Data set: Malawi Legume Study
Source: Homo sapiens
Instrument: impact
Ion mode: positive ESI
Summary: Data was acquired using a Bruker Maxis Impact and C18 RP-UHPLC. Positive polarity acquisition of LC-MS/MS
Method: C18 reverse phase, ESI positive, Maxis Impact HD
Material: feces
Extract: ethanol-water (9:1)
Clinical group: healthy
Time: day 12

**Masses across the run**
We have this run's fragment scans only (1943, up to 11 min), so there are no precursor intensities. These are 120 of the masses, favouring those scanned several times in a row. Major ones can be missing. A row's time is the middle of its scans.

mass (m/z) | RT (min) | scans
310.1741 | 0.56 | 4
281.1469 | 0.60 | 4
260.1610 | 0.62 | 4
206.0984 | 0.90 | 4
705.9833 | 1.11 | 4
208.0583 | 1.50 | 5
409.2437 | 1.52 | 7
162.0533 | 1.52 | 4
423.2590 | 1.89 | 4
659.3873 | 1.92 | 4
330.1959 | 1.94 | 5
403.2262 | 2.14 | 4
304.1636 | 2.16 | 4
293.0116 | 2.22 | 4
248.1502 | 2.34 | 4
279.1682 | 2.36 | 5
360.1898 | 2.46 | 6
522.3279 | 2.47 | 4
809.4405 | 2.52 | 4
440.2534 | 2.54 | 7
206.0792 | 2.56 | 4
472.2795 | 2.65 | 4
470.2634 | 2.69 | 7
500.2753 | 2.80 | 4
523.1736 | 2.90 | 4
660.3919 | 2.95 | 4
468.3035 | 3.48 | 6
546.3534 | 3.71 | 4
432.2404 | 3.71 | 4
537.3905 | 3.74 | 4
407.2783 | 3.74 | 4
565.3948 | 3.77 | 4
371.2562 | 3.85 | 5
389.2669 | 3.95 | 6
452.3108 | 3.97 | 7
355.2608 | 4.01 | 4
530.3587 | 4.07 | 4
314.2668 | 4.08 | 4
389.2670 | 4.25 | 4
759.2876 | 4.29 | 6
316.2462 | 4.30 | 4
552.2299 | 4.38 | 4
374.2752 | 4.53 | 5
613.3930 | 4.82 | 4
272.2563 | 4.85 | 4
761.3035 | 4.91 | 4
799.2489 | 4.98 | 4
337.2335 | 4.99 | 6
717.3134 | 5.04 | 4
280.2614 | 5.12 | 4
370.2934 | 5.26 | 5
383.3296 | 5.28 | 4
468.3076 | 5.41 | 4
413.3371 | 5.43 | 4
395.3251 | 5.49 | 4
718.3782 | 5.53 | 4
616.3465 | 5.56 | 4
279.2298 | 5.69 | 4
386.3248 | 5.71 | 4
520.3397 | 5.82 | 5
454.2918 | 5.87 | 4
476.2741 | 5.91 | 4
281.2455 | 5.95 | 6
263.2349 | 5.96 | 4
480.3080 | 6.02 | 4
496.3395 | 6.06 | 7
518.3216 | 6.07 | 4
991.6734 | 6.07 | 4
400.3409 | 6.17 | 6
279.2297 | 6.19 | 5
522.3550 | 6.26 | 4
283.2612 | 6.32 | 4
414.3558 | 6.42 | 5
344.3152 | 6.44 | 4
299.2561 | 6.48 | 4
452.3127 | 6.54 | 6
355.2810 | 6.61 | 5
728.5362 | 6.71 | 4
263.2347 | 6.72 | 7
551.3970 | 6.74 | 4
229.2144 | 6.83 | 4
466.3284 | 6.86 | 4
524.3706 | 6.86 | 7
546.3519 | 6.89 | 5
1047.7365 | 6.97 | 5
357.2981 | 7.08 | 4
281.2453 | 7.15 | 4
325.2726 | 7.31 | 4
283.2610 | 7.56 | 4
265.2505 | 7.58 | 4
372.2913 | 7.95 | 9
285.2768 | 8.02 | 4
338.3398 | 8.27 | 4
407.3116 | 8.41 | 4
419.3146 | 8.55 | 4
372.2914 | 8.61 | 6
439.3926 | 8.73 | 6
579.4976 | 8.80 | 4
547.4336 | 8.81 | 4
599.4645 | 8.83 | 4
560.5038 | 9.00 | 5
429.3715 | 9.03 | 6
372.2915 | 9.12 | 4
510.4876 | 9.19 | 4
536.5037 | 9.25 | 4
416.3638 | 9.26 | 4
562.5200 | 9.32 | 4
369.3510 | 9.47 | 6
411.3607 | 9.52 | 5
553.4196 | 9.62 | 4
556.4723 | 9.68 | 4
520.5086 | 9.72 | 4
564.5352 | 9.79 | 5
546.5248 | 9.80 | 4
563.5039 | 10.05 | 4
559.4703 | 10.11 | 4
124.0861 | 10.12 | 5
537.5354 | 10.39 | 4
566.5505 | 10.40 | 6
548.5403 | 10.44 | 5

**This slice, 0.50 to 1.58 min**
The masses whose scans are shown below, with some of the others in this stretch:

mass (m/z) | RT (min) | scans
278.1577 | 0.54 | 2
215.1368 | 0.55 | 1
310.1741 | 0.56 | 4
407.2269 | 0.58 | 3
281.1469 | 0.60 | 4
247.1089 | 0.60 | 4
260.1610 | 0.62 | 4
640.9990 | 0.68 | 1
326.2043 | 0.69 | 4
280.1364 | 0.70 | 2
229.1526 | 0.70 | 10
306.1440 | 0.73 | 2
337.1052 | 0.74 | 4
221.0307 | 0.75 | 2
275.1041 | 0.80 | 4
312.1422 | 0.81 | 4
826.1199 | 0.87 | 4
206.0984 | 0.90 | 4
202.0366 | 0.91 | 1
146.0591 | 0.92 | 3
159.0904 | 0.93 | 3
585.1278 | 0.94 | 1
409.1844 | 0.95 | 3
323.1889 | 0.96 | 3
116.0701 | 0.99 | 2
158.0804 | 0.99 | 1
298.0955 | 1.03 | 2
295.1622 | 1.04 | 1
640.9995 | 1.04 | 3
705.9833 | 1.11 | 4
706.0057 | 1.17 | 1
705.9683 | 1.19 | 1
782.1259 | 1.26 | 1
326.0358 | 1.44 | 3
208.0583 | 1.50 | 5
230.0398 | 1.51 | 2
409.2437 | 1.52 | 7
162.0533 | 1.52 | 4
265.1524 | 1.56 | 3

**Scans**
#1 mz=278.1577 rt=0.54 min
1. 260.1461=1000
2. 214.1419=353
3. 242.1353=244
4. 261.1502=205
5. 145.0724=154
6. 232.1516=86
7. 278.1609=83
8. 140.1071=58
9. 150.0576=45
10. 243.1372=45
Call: C12H24NO6+; most likely C12H23NO6 as [M+H]+. No structure assigned.
Peak assignments: m/z 278.1609 precursor; m/z 260.1461 C12H22NO5+ (loss of H2O); m/z 242.1353 C12H20NO4+ (loss of 2 H2O); m/z 232.1516 C11H22NO4+ (loss of CH2O2); m/z 214.1419 C11H20NO3+ (loss of CH2O2 + H2O); m/z 140.1071 C8H14NO+ (loss of C4H10O5)

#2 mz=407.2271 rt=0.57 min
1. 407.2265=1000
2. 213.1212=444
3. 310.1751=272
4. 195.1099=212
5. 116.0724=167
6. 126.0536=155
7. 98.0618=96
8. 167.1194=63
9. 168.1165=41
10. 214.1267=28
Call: C20H31N4O5+; most likely C20H30N4O5 as [M+H]+. No structure assigned.
Possible structures for C20H30N4O5 [M+H]+ (probability): O=C(O)C1CCCN1C(=O)C1CCCN1C(=O)C1CCCN1C(=O)C1CCCN1 (in silico) 22%; O=C(OC(=O)C1CCCN1C(=O)C1CCCN1)C1CCCN1C(=O)C1CCCN1 4%; not listed 74%
Peak assignments: m/z 407.2265 precursor; m/z 310.1751 C15H24N3O4+ (loss of C5H7NO); m/z 126.0536 C6H8NO2+

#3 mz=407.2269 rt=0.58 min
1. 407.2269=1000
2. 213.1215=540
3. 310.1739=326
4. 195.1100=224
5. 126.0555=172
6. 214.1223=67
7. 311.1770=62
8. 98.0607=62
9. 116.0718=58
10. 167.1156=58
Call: C20H31N4O5+; most likely C20H30N4O5 as [M+H]+. No structure assigned.
Possible structures for C20H30N4O5 [M+H]+ (probability): O=C(O)C1CCCN1C(=O)C1CCCN1C(=O)C1CCCN1C(=O)C1CCCN1 (in silico) 22%; O=C(OC(=O)C1CCCN1C(=O)C1CCCN1)C1CCCN1C(=O)C1CCCN1 4%; not listed 74%
Peak assignments: m/z 407.2269 precursor; m/z 310.1739 C15H24N3O4+ (loss of C5H7NO); m/z 213.1215 C10H17N2O3+ (loss of C10H14N2O2); m/z 167.1156 C9H15N2O+; m/z 126.0555 C6H8NO2+; m/z 116.0718 C5H10NO2+; m/z 98.0607 C5H8NO+

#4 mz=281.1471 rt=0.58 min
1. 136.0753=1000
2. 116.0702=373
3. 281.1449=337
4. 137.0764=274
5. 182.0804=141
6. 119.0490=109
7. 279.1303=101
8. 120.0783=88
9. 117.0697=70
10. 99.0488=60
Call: C14H21N2O4+; most likely C14H20N2O4 as [M+H]+. No structure assigned. Class: Carboxylic acids and derivatives.
Peak assignments: m/z 182.0804 C9H12NO3+ (loss of C5H9NO); m/z 136.0753 C8H10NO+ (loss of C6H11NO3); m/z 119.0490 C8H7O+ (loss of C6H14N2O3); m/z 117.0697 C9H9+ (loss of C5H12N2O4); m/z 116.0702 C5H10NO2+ (loss of C9H11NO2)

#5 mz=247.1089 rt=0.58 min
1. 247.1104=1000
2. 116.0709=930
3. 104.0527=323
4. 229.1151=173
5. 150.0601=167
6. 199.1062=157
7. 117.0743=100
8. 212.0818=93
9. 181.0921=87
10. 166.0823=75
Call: Tentative composition C10H19N2O3S+. This scan alone may not settle the call.
Possible structures for C10H18N2O3S [M+H]+ (probability): Methionylproline, CSCCC(N)C(=O)N1CCCC1C(=O)O 25%; not listed 75%
Peak assignments: m/z 247.1104 precursor; m/z 199.1062 C9H15N2O3+ (loss of CH4S); m/z 116.0709 C5H10NO2+ (loss of C5H9NOS); m/z 104.0527 C4H10NS+ (loss of C6H9NO3)

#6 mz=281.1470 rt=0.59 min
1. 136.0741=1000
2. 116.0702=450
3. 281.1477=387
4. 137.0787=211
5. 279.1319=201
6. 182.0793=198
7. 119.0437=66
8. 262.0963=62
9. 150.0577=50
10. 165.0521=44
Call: C14H21N2O4+; most likely C14H20N2O4 as [M+H]+. No structure assigned. Class: Carboxylic acids and derivatives.
Peak assignments: m/z 281.1477 precursor; m/z 182.0793 C9H12NO3+ (loss of C5H9NO); m/z 165.0521 C9H9O3+ (loss of C5H12N2O); m/z 136.0741 C8H10NO+ (loss of C6H11NO3); m/z 119.0437 C3H7N2O3+ (loss of C11H14O); m/z 116.0702 C5H10NO2+ (loss of C9H11NO2)

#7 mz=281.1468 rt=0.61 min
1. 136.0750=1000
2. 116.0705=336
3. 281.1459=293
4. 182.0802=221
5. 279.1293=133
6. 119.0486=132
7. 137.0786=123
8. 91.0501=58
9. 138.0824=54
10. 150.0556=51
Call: C14H21N2O4+; most likely C14H20N2O4 as [M+H]+. No structure assigned. Class: Carboxylic acids and derivatives.
Peak assignments: m/z 281.1459 precursor; m/z 182.0802 C9H12NO3+ (loss of C5H9NO); m/z 150.0556 C8H8NO2+ (loss of C6H13NO2); m/z 136.0750 C8H10NO+ (loss of C6H11NO3); m/z 119.0486 C8H7O+ (loss of C6H14N2O3); m/z 116.0705 C5H10NO2+ (loss of C9H11NO2); m/z 91.0501 C2H7N2O2+ (loss of C12H14O2)

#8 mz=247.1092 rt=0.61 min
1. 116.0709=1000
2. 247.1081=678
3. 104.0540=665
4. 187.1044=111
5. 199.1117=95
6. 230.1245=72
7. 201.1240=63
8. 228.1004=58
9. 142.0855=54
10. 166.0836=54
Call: Tentative composition C10H19N2O3S+. This scan alone may not settle the call.
Possible structures for C10H18N2O3S [M+H]+ (probability): Methionylproline, CSCCC(N)C(=O)N1CCCC1C(=O)O 25%; not listed 75%
Peak assignments: m/z 247.1081 precursor; m/z 201.1240 C9H17N2O3+ (loss of CH2S); m/z 142.0855 C7H12NO2+ (loss of C3H7NOS); m/z 116.0709 C5H10NO2+ (loss of C5H9NOS); m/z 104.0540 C4H10NS+ (loss of C6H9NO3)

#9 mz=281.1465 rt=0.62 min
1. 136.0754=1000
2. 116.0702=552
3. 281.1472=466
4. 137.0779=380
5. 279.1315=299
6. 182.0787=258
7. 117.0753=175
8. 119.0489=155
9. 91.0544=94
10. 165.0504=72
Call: C14H21N2O4+; most likely C14H20N2O4 as [M+H]+. No structure assigned. Class: Carboxylic acids and derivatives.
Possible structures for C14H20N2O4 [M+H]+ (probability): 2-(5-aminopentanoylamino)-3-(4-hydroxyphenyl)propanoic acid, NCCCCC(=O)NC(Cc1ccc(O)cc1)C(=O)O 19%; 2-(3-aminopentanoylamino)-3-(4-hydroxyphenyl)propanoic acid, CCC(N)CC(=O)NC(Cc1ccc(O)cc1)C(=O)O 5%; 2-(4-aminopentanoylamino)-3-(4-hydroxyphenyl)propanoic acid, CC(N)CCC(=O)NC(Cc1ccc(O)cc1)C(=O)O 3%; CC(N)C(C)C(=O)NC(Cc1ccc(O)cc1)C(=O)O 3%; CCCC(NC(=O)C(N)Cc1ccc(O)cc1)C(=O)O (in silico) 3%; not listed 67%
Peak assignments: m/z 281.1472 precursor; m/z 182.0787 C9H12NO3+ (loss of C5H9NO); m/z 136.0754 C8H10NO+ (loss of C6H11NO3); m/z 119.0489 C8H7O+ (loss of C6H14N2O3); m/z 116.0702 C5H10NO2+ (loss of C9H11NO2); m/z 91.0544 C7H7+ (loss of C7H14N2O4)

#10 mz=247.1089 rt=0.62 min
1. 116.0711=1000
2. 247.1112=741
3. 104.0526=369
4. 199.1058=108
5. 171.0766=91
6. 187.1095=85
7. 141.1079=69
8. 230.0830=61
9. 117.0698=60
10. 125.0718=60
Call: Tentative composition C10H19N2O3S+. Class: Carboxylic acids and derivatives.
Possible structures for C10H18N2O3S [M+H]+ (probability): Methionylproline, CSCCC(N)C(=O)N1CCCC1C(=O)O 39%; not listed 61%
Peak assignments: m/z 247.1112 precursor; m/z 230.0830 C10H16NO3S+ (loss of NH3); m/z 199.1058 C9H15N2O3+ (loss of CH4S); m/z 171.0766 C7H11N2O3+ (loss of C3H8S); m/z 125.0718 C6H9N2O+ (loss of C4H10O2S); m/z 117.0698 C9H9+; m/z 116.0711 C5H10NO2+ (loss of C5H9NOS); m/z 104.0526 C4H10NS+ (loss of C6H9NO3)

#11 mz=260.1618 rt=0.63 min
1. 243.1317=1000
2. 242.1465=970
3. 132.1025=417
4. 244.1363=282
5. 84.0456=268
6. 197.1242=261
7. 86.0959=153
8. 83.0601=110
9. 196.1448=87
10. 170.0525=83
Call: Ion formula C11H22N3O4+; adduct and structure open. This scan alone may not settle the call.
Peak assignments: m/z 243.1317 C11H19N2O4+ (loss of NH3); m/z 242.1465 C11H20N3O3+ (loss of H2O); m/z 196.1448 C10H18N3O+ (loss of CH2O2 + H2O); m/z 132.1025 C6H14NO2+ (loss of C5H8N2O2); m/z 86.0959 C5H12N+ (loss of C6H10N2O4); m/z 84.0456 C4H6NO+ (loss of C7H16N2O3); m/z 83.0601 C4H7N2+ (loss of C7H15NO4)

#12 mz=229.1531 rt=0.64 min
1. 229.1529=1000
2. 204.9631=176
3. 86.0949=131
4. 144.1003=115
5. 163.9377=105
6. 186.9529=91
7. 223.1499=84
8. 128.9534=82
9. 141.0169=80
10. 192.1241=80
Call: Ion formula C11H21N2O3+; adduct and structure open. This scan alone may not settle the call.

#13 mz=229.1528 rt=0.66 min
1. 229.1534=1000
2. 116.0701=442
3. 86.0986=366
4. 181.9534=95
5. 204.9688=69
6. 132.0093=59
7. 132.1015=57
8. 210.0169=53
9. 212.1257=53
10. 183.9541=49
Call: Tentative composition C11H21N2O3+.

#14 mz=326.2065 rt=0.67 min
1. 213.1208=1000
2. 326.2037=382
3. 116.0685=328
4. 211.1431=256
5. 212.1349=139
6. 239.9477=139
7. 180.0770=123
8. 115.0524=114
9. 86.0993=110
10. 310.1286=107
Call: Tentative composition C16H28N3O4+.
Possible structures for C16H27N3O4 [M+H]+ (probability): Ile-Pro-Pro, CCC(C)C(N)C(=O)N1CCCC1C(=O)N1CCCC1C(=O)O 39%; Leu-Pro-Pro, CC(C)CC(N)C(=O)N1CCCC1C(=O)N1CCCC1C(=O)O 11%; not listed 50%
Peak assignments: m/z 326.2037 precursor; m/z 213.1208 C10H17N2O3+ (loss of C6H11NO); m/z 211.1431 C11H19N2O2+ (loss of C5H9NO2); m/z 180.0770 C8H10N3O2+ (loss of C8H18O2); m/z 116.0685 C5H10NO2+; m/z 115.0524 C9H7+

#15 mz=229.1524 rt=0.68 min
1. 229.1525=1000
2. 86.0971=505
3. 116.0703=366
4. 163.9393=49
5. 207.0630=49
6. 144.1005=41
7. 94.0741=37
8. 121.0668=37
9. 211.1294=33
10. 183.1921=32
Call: C11H21N2O3+; most likely C11H20N2O3 as [M+H]+. No structure assigned. Class: Carboxylic acids and derivatives.
Possible structures for C11H20N2O3 [M+H]+ (probability): Leucylproline, CC(C)CC(N)C(=O)N1CCCC1C(=O)O 14%; H-Ile-Pro-OH, CCC(C)C(N)C(=O)N1CCCC1C(=O)O 10%; not listed 76%
Peak assignments: m/z 229.1525 precursor; m/z 144.1005 C7H14NO2+ (loss of C4H7NO); m/z 116.0703 C5H10NO2+ (loss of C6H11NO); m/z 86.0971 C5H12N+ (loss of C6H9NO3)

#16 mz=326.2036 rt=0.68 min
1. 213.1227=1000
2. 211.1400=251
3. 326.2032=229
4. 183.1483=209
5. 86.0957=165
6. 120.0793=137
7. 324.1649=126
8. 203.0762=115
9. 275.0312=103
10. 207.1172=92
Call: Tentative composition C16H28N3O4+.
Possible structures for C16H27N3O4 [M+H]+ (probability): Ile-Pro-Pro, CCC(C)C(N)C(=O)N1CCCC1C(=O)N1CCCC1C(=O)O 39%; Leu-Pro-Pro, CC(C)CC(N)C(=O)N1CCCC1C(=O)N1CCCC1C(=O)O 9%; not listed 52%
Peak assignments: m/z 326.2032 precursor; m/z 213.1227 C10H17N2O3+ (loss of C6H11NO); m/z 183.1483 C10H19N2O+ (loss of C6H9NO3); m/z 120.0793 C8H10N+; m/z 86.0957 C5H12N+

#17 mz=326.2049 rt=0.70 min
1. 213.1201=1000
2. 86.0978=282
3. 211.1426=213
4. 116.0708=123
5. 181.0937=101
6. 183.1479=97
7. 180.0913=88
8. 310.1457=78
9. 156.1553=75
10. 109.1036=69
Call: C16H28N3O4+; most likely C16H27N3O4 as [M+H]+. No structure assigned.

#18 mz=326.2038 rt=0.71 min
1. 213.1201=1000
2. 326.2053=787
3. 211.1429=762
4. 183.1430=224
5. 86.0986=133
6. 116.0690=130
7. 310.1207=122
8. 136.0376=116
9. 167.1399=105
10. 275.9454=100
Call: Tentative composition C16H28N3O4+.

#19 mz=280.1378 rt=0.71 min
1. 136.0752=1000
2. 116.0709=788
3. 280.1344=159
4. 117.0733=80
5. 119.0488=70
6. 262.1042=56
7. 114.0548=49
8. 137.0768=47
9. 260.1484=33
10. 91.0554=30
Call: Fragments with one fitting formula: 116.0709 C5H10NO2+. Ranked ion formulas (unconfirmed): C12H26NO2S2+, score 0.29; C15H22NO2S+, score 0.09. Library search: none.

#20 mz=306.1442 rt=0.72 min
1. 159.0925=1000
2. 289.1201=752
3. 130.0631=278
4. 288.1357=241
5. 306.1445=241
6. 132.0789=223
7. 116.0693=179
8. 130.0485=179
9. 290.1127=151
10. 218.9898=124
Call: Tentative composition C15H20N3O4+. Class: Carboxylic acids and derivatives.
Possible structures for C15H19N3O4 [M+H]+ (probability): NC(Cc1c[nH]c2ccccc12)C(=O)NC(CCO)C(=O)O 21%; tryptophylthreonine, CC(O)C(NC(=O)C(N)Cc1c[nH]c2ccccc12)C(=O)O 10%; CC(CO)(NC(=O)C(N)Cc1c[nH]c2ccccc12)C(=O)O (in silico) 4%; COC(=O)C(CO)NC(=O)C(N)Cc1c[nH]c2ccccc12 4%; not listed 61%
Peak assignments: m/z 306.1445 precursor; m/z 290.1127 C14H16N3O4+ (loss of CH4); m/z 289.1201 C15H17N2O4+ (loss of NH3); m/z 288.1357 C15H18N3O3+ (loss of H2O); m/z 159.0925 C10H11N2+ (loss of C5H9NO4); m/z 132.0789 C9H10N+ (loss of C6H10N2O4); m/z 130.0631 C9H8N+ (loss of C6H12N2O4); m/z 130.0485 C5H8NO3+ (loss of C10H12N2O); m/z 116.0693 C5H10NO2+ (loss of C10H10N2O2)

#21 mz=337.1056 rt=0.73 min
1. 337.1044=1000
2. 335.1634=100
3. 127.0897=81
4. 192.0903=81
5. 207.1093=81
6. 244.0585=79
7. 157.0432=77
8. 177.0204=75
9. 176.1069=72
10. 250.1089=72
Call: Tentative composition C18H18NaO5+. Another ion of the same compound would help confirm this.

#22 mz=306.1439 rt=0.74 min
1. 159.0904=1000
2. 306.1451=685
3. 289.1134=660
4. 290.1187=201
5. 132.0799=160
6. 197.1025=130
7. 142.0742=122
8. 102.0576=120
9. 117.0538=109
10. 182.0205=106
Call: C15H20N3O4+; most likely C15H19N3O4 as [M+H]+. No structure assigned. Class: Carboxylic acids and derivatives.
Possible structures for C15H19N3O4 [M+H]+ (probability): NC(Cc1c[nH]c2ccccc12)C(=O)NC(CCO)C(=O)O 22%; tryptophylthreonine, CC(O)C(NC(=O)C(N)Cc1c[nH]c2ccccc12)C(=O)O 16%; CC(CO)(NC(=O)C(N)Cc1c[nH]c2ccccc12)C(=O)O (in silico) 9%; COC(=O)C(CO)NC(=O)C(N)Cc1c[nH]c2ccccc12 6%; not listed 47%
Peak assignments: m/z 306.1451 precursor; m/z 182.0205 C6H4N3O4+ (loss of C9H16); m/z 159.0904 C10H11N2+ (loss of C5H9NO4); m/z 132.0799 C9H10N+ (loss of C6H10N2O4); m/z 117.0538 C5H9O3+ (loss of C10H11N3O)

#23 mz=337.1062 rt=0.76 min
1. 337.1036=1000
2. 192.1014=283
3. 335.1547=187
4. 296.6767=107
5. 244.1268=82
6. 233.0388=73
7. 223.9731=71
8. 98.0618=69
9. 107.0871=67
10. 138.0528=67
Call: Tentative composition C18H18NaO5+. Another ion of the same compound would help confirm this.

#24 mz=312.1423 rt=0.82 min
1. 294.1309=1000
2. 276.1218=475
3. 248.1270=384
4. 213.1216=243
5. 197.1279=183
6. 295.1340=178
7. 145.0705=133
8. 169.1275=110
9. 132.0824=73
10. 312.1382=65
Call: C15H22NO6+; most likely C15H21NO6 as [M+H]+. No structure assigned.
Possible structures for C15H21NO6 [M+H]+ (probability): CC1OC(O)(CNC(Cc2ccccc2)C(=O)O)C(O)C1O (in silico) 14%; CC1OC(O)C(NC(Cc2ccccc2)C(=O)O)C(O)C1O (in silico) 3%; not listed 83%
Peak assignments: m/z 294.1309 C15H20NO5+ (loss of H2O); m/z 276.1218 C15H18NO4+ (loss of 2 H2O); m/z 248.1270 C14H18NO3+ (loss of CH2O2 + H2O)

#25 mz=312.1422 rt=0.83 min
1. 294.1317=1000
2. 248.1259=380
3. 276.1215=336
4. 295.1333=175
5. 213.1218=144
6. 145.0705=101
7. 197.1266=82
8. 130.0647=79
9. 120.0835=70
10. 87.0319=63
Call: C15H22NO6+; most likely C15H21NO6 as [M+H]+. No structure assigned.
Possible structures for C15H21NO6 [M+H]+ (probability): CC1OC(O)(CNC(Cc2ccccc2)C(=O)O)C(O)C1O (in silico) 14%; CC1OC(O)C(NC(Cc2ccccc2)C(=O)O)C(O)C1O (in silico) 3%; not listed 83%
Peak assignments: m/z 294.1317 C15H20NO5+ (loss of H2O); m/z 276.1215 C15H18NO4+ (loss of 2 H2O); m/z 248.1259 C14H18NO3+ (loss of CH2O2 + H2O); m/z 130.0647 C9H8N+ (loss of C6H14O6)

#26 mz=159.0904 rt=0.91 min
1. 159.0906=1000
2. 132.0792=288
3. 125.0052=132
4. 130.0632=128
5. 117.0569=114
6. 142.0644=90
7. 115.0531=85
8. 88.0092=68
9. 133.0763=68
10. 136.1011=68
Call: C10H11N2+; most likely C10H10N2 as [M+H]+. No structure assigned.
Possible structures for C10H10N2 [M+H]+ (probability): 1,5-Naphthalenediamine, Nc1cccc2c(N)cccc12 33%; not listed 67%
Peak assignments: m/z 159.0906 precursor; m/z 142.0644 C10H8N+ (loss of NH3); m/z 133.0763 C8H9N2+ (loss of C2H2); m/z 132.0792 C9H10N+ (loss of HCN); m/z 130.0632 C9H8N+ (loss of CH3N); m/z 115.0531 C9H7+ (loss of CH4N2)

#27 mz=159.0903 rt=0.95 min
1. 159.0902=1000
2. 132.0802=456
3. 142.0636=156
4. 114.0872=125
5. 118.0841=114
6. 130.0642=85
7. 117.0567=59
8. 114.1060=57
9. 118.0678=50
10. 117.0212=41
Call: Ion formula C10H11N2+; adduct and structure open.
Peak assignments: m/z 159.0902 precursor; m/z 142.0636 C10H8N+ (loss of NH3); m/z 132.0802 C9H10N+ (loss of HCN); m/z 130.0642 C9H8N+ (loss of CH3N)

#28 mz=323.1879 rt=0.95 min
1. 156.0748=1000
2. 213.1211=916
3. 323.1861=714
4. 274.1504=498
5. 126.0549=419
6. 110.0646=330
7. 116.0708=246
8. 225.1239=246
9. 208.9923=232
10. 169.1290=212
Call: Fragments with one fitting formula: 116.0708 C5H10NO2+. Formula: undetermined. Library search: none.

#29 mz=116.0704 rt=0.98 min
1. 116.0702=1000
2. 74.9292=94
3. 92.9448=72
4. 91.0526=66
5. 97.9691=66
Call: Tentative composition C5H10NO2+.

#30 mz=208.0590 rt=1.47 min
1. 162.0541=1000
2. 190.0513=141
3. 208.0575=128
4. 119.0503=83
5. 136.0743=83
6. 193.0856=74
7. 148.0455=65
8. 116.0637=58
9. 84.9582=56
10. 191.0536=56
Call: C10H10NO4+; most likely C10H9NO4 as [M+H]+. No structure assigned.
Possible structures for C10H9NO4 [M+H]+ (probability): 2-(6-hydroxy-2-oxo-1,3-dihydroindol-3-yl)acetic acid, O=C(O)CC1C(=O)Nc2cc(O)ccc21 10%; 2-(5-hydroxy-2-oxo-1,3-dihydroindol-3-yl)acetic acid, O=C(O)CC1C(=O)Nc2ccc(O)cc21 (in silico) 4%; not listed 86%
Peak assignments: m/z 208.0575 precursor; m/z 190.0513 C10H8NO3+ (loss of H2O); m/z 162.0541 C9H8NO2+ (loss of CH2O2); m/z 136.0743 C8H10NO+ (loss of C2O3); m/z 119.0503 C8H7O+ (loss of C2H3NO3)

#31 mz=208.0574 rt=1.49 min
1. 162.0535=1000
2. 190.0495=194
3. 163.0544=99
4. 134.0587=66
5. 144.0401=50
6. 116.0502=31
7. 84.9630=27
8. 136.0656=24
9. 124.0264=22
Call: C10H10NO4+; most likely C10H9NO4 as [M+H]+. No structure assigned.
Possible structures for C10H9NO4 [M+H]+ (probability): 2-(6-hydroxy-2-oxo-1,3-dihydroindol-3-yl)acetic acid, O=C(O)CC1C(=O)Nc2cc(O)ccc21 8%; 2-(7-hydroxy-2-oxo-1,3-dihydroindol-3-yl)acetic acid, O=C(O)CC1C(=O)Nc2c(O)cccc21 7%; 2-(5-hydroxy-2-oxo-1,3-dihydroindol-3-yl)acetic acid, O=C(O)CC1C(=O)Nc2ccc(O)cc21 (in silico) 5%; not listed 80%
Peak assignments: m/z 190.0495 C10H8NO3+ (loss of H2O); m/z 162.0535 C9H8NO2+ (loss of CH2O2); m/z 134.0587 C8H8NO+ (loss of C2H2O3)

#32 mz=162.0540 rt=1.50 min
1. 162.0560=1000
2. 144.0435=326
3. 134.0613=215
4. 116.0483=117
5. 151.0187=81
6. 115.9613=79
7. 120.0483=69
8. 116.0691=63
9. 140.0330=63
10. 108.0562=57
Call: Ion formula C9H8NO2+; adduct and structure open. Class: Quinolines and derivatives. May be an in-source fragment.
Peak assignments: m/z 162.0560 precursor; m/z 144.0435 C9H6NO+ (loss of H2O); m/z 134.0613 C8H8NO+ (loss of CO); m/z 116.0483 C8H6N+ (loss of CH2O2)

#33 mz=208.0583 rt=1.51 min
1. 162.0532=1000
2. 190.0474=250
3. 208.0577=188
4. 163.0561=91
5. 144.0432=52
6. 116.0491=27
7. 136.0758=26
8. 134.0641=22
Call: C10H10NO4+; most likely C10H9NO4 as [M+H]+. No structure assigned.
Possible structures for C10H9NO4 [M+H]+ (probability): 2-(6-hydroxy-2-oxo-1,3-dihydroindol-3-yl)acetic acid, O=C(O)CC1C(=O)Nc2cc(O)ccc21 8%; 2-(7-hydroxy-2-oxo-1,3-dihydroindol-3-yl)acetic acid, O=C(O)CC1C(=O)Nc2c(O)cccc21 7%; 2-(5-hydroxy-2-oxo-1,3-dihydroindol-3-yl)acetic acid, O=C(O)CC1C(=O)Nc2ccc(O)cc21 (in silico) 5%; not listed 80%
Peak assignments: m/z 208.0577 precursor; m/z 190.0474 C10H8NO3+ (loss of H2O); m/z 162.0532 C9H8NO2+ (loss of CH2O2); m/z 144.0432 C9H6NO+ (loss of CH2O2 + H2O)

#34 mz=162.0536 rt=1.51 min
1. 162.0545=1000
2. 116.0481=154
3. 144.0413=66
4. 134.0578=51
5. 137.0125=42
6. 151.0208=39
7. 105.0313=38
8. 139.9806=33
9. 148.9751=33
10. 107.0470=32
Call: Ion formula C9H8NO2+; adduct and structure open. May be an in-source fragment.
Peak assignments: m/z 162.0545 precursor; m/z 134.0578 C8H8NO+ (loss of CO); m/z 116.0481 C8H6N+ (loss of CH2O2); m/z 107.0470 C7H7O+ (loss of C2HNO); m/z 105.0313 C7H5O+ (loss of C2H3NO)

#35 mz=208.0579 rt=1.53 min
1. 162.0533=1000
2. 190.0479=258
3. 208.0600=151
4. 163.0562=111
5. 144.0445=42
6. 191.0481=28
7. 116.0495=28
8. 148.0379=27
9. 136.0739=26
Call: C10H10NO4+; most likely C10H9NO4 as [M+H]+. No structure assigned.
Possible structures for C10H9NO4 [M+H]+ (probability): 2-(6-hydroxy-2-oxo-1,3-dihydroindol-3-yl)acetic acid, O=C(O)CC1C(=O)Nc2cc(O)ccc21 8%; 2-(7-hydroxy-2-oxo-1,3-dihydroindol-3-yl)acetic acid, O=C(O)CC1C(=O)Nc2c(O)cccc21 7%; 2-(5-hydroxy-2-oxo-1,3-dihydroindol-3-yl)acetic acid, O=C(O)CC1C(=O)Nc2ccc(O)cc21 (in silico) 5%; not listed 80%
Peak assignments: m/z 208.0600 precursor; m/z 190.0479 C10H8NO3+ (loss of H2O); m/z 162.0533 C9H8NO2+ (loss of CH2O2); m/z 144.0445 C9H6NO+ (loss of CH2O2 + H2O)

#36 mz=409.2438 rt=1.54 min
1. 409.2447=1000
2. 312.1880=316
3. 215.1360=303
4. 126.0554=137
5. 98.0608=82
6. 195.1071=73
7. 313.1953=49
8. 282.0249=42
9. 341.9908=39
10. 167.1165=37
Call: C20H33N4O5+; most likely C20H32N4O5 as [M+H]+. No structure assigned. Class: Polypeptides.
Possible structures for C20H32N4O5 [M+H]+ (probability): CC(C)C(NC(=O)C1CCCN1C(=O)C1CCCN1C(=O)C1CCCN1)C(=O)O (in silico) 23%; not listed 77%
Peak assignments: m/z 409.2447 precursor; m/z 312.1880 C15H26N3O4+ (loss of C5H7NO); m/z 215.1360 C10H19N2O3+ (loss of C10H14N2O2); m/z 195.1071 C5H15N4O4+; m/z 167.1165 C9H15N2O+; m/z 126.0554 C6H8NO2+; m/z 98.0608 C5H8NO+

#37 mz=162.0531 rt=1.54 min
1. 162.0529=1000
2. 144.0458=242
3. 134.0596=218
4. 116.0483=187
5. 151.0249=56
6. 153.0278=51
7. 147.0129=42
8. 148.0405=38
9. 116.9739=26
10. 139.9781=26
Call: Ion formula C9H8NO2+; adduct and structure open. Class: Quinolines and derivatives. May be an in-source fragment.
Peak assignments: m/z 162.0529 precursor; m/z 148.0405 C8H6NO2+ (loss of CH2); m/z 144.0458 C9H6NO+ (loss of H2O); m/z 134.0596 C8H8NO+ (loss of CO); m/z 116.0483 C8H6N+ (loss of CH2O2)

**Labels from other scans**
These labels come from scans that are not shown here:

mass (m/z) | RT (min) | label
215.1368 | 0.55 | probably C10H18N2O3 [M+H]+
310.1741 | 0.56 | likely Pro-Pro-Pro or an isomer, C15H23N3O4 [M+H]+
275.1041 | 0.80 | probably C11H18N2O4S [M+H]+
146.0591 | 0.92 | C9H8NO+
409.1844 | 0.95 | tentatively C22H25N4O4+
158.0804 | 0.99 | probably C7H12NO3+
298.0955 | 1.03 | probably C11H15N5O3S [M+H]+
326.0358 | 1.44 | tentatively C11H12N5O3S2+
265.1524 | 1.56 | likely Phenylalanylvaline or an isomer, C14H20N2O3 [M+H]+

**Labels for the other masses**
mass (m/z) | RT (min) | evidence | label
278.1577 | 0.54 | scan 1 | probably C12H23NO6 [M+H]+
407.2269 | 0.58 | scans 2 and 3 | probably C20H30N4O5 [M+H]+
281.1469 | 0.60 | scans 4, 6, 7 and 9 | probably C14H20N2O4 [M+H]+
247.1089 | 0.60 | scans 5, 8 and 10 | tentatively C10H19N2O3S+
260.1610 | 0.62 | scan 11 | probably C11H22N3O4+
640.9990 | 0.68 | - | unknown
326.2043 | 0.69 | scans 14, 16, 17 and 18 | probably C16H27N3O4 [M+H]+
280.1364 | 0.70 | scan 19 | unknown
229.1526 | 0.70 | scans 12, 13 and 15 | probably C11H20N2O3 [M+H]+
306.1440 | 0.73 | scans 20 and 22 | probably C15H19N3O4 [M+H]+
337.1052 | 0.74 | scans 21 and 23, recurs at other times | tentatively C18H18NaO5+ (perhaps background, or a peak's tail)
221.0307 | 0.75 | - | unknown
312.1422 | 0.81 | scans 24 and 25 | probably C15H21NO6 [M+H]+
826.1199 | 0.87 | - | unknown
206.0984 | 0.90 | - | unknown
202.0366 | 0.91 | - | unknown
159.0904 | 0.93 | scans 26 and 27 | probably C10H10N2 [M+H]+
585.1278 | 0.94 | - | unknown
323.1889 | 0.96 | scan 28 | unknown
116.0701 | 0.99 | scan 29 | tentatively C5H10NO2+
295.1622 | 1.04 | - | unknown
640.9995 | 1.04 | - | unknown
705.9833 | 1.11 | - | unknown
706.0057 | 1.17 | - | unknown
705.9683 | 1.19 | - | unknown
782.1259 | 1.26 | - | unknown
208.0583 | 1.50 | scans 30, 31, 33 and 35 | probably C10H9NO4 [M+H]+
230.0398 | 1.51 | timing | probably [M+Na]+ of the molecule that gives 208.0583 (C10H9NO4)
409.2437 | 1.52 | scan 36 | probably C20H32N4O5 [M+H]+
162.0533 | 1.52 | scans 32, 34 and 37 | C9H8NO2+

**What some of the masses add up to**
- At 1.50 min, 2 masses probably come from one molecule, C10H9NO4: 208.0583 [M+H]+ and 230.0398 [M+Na]+.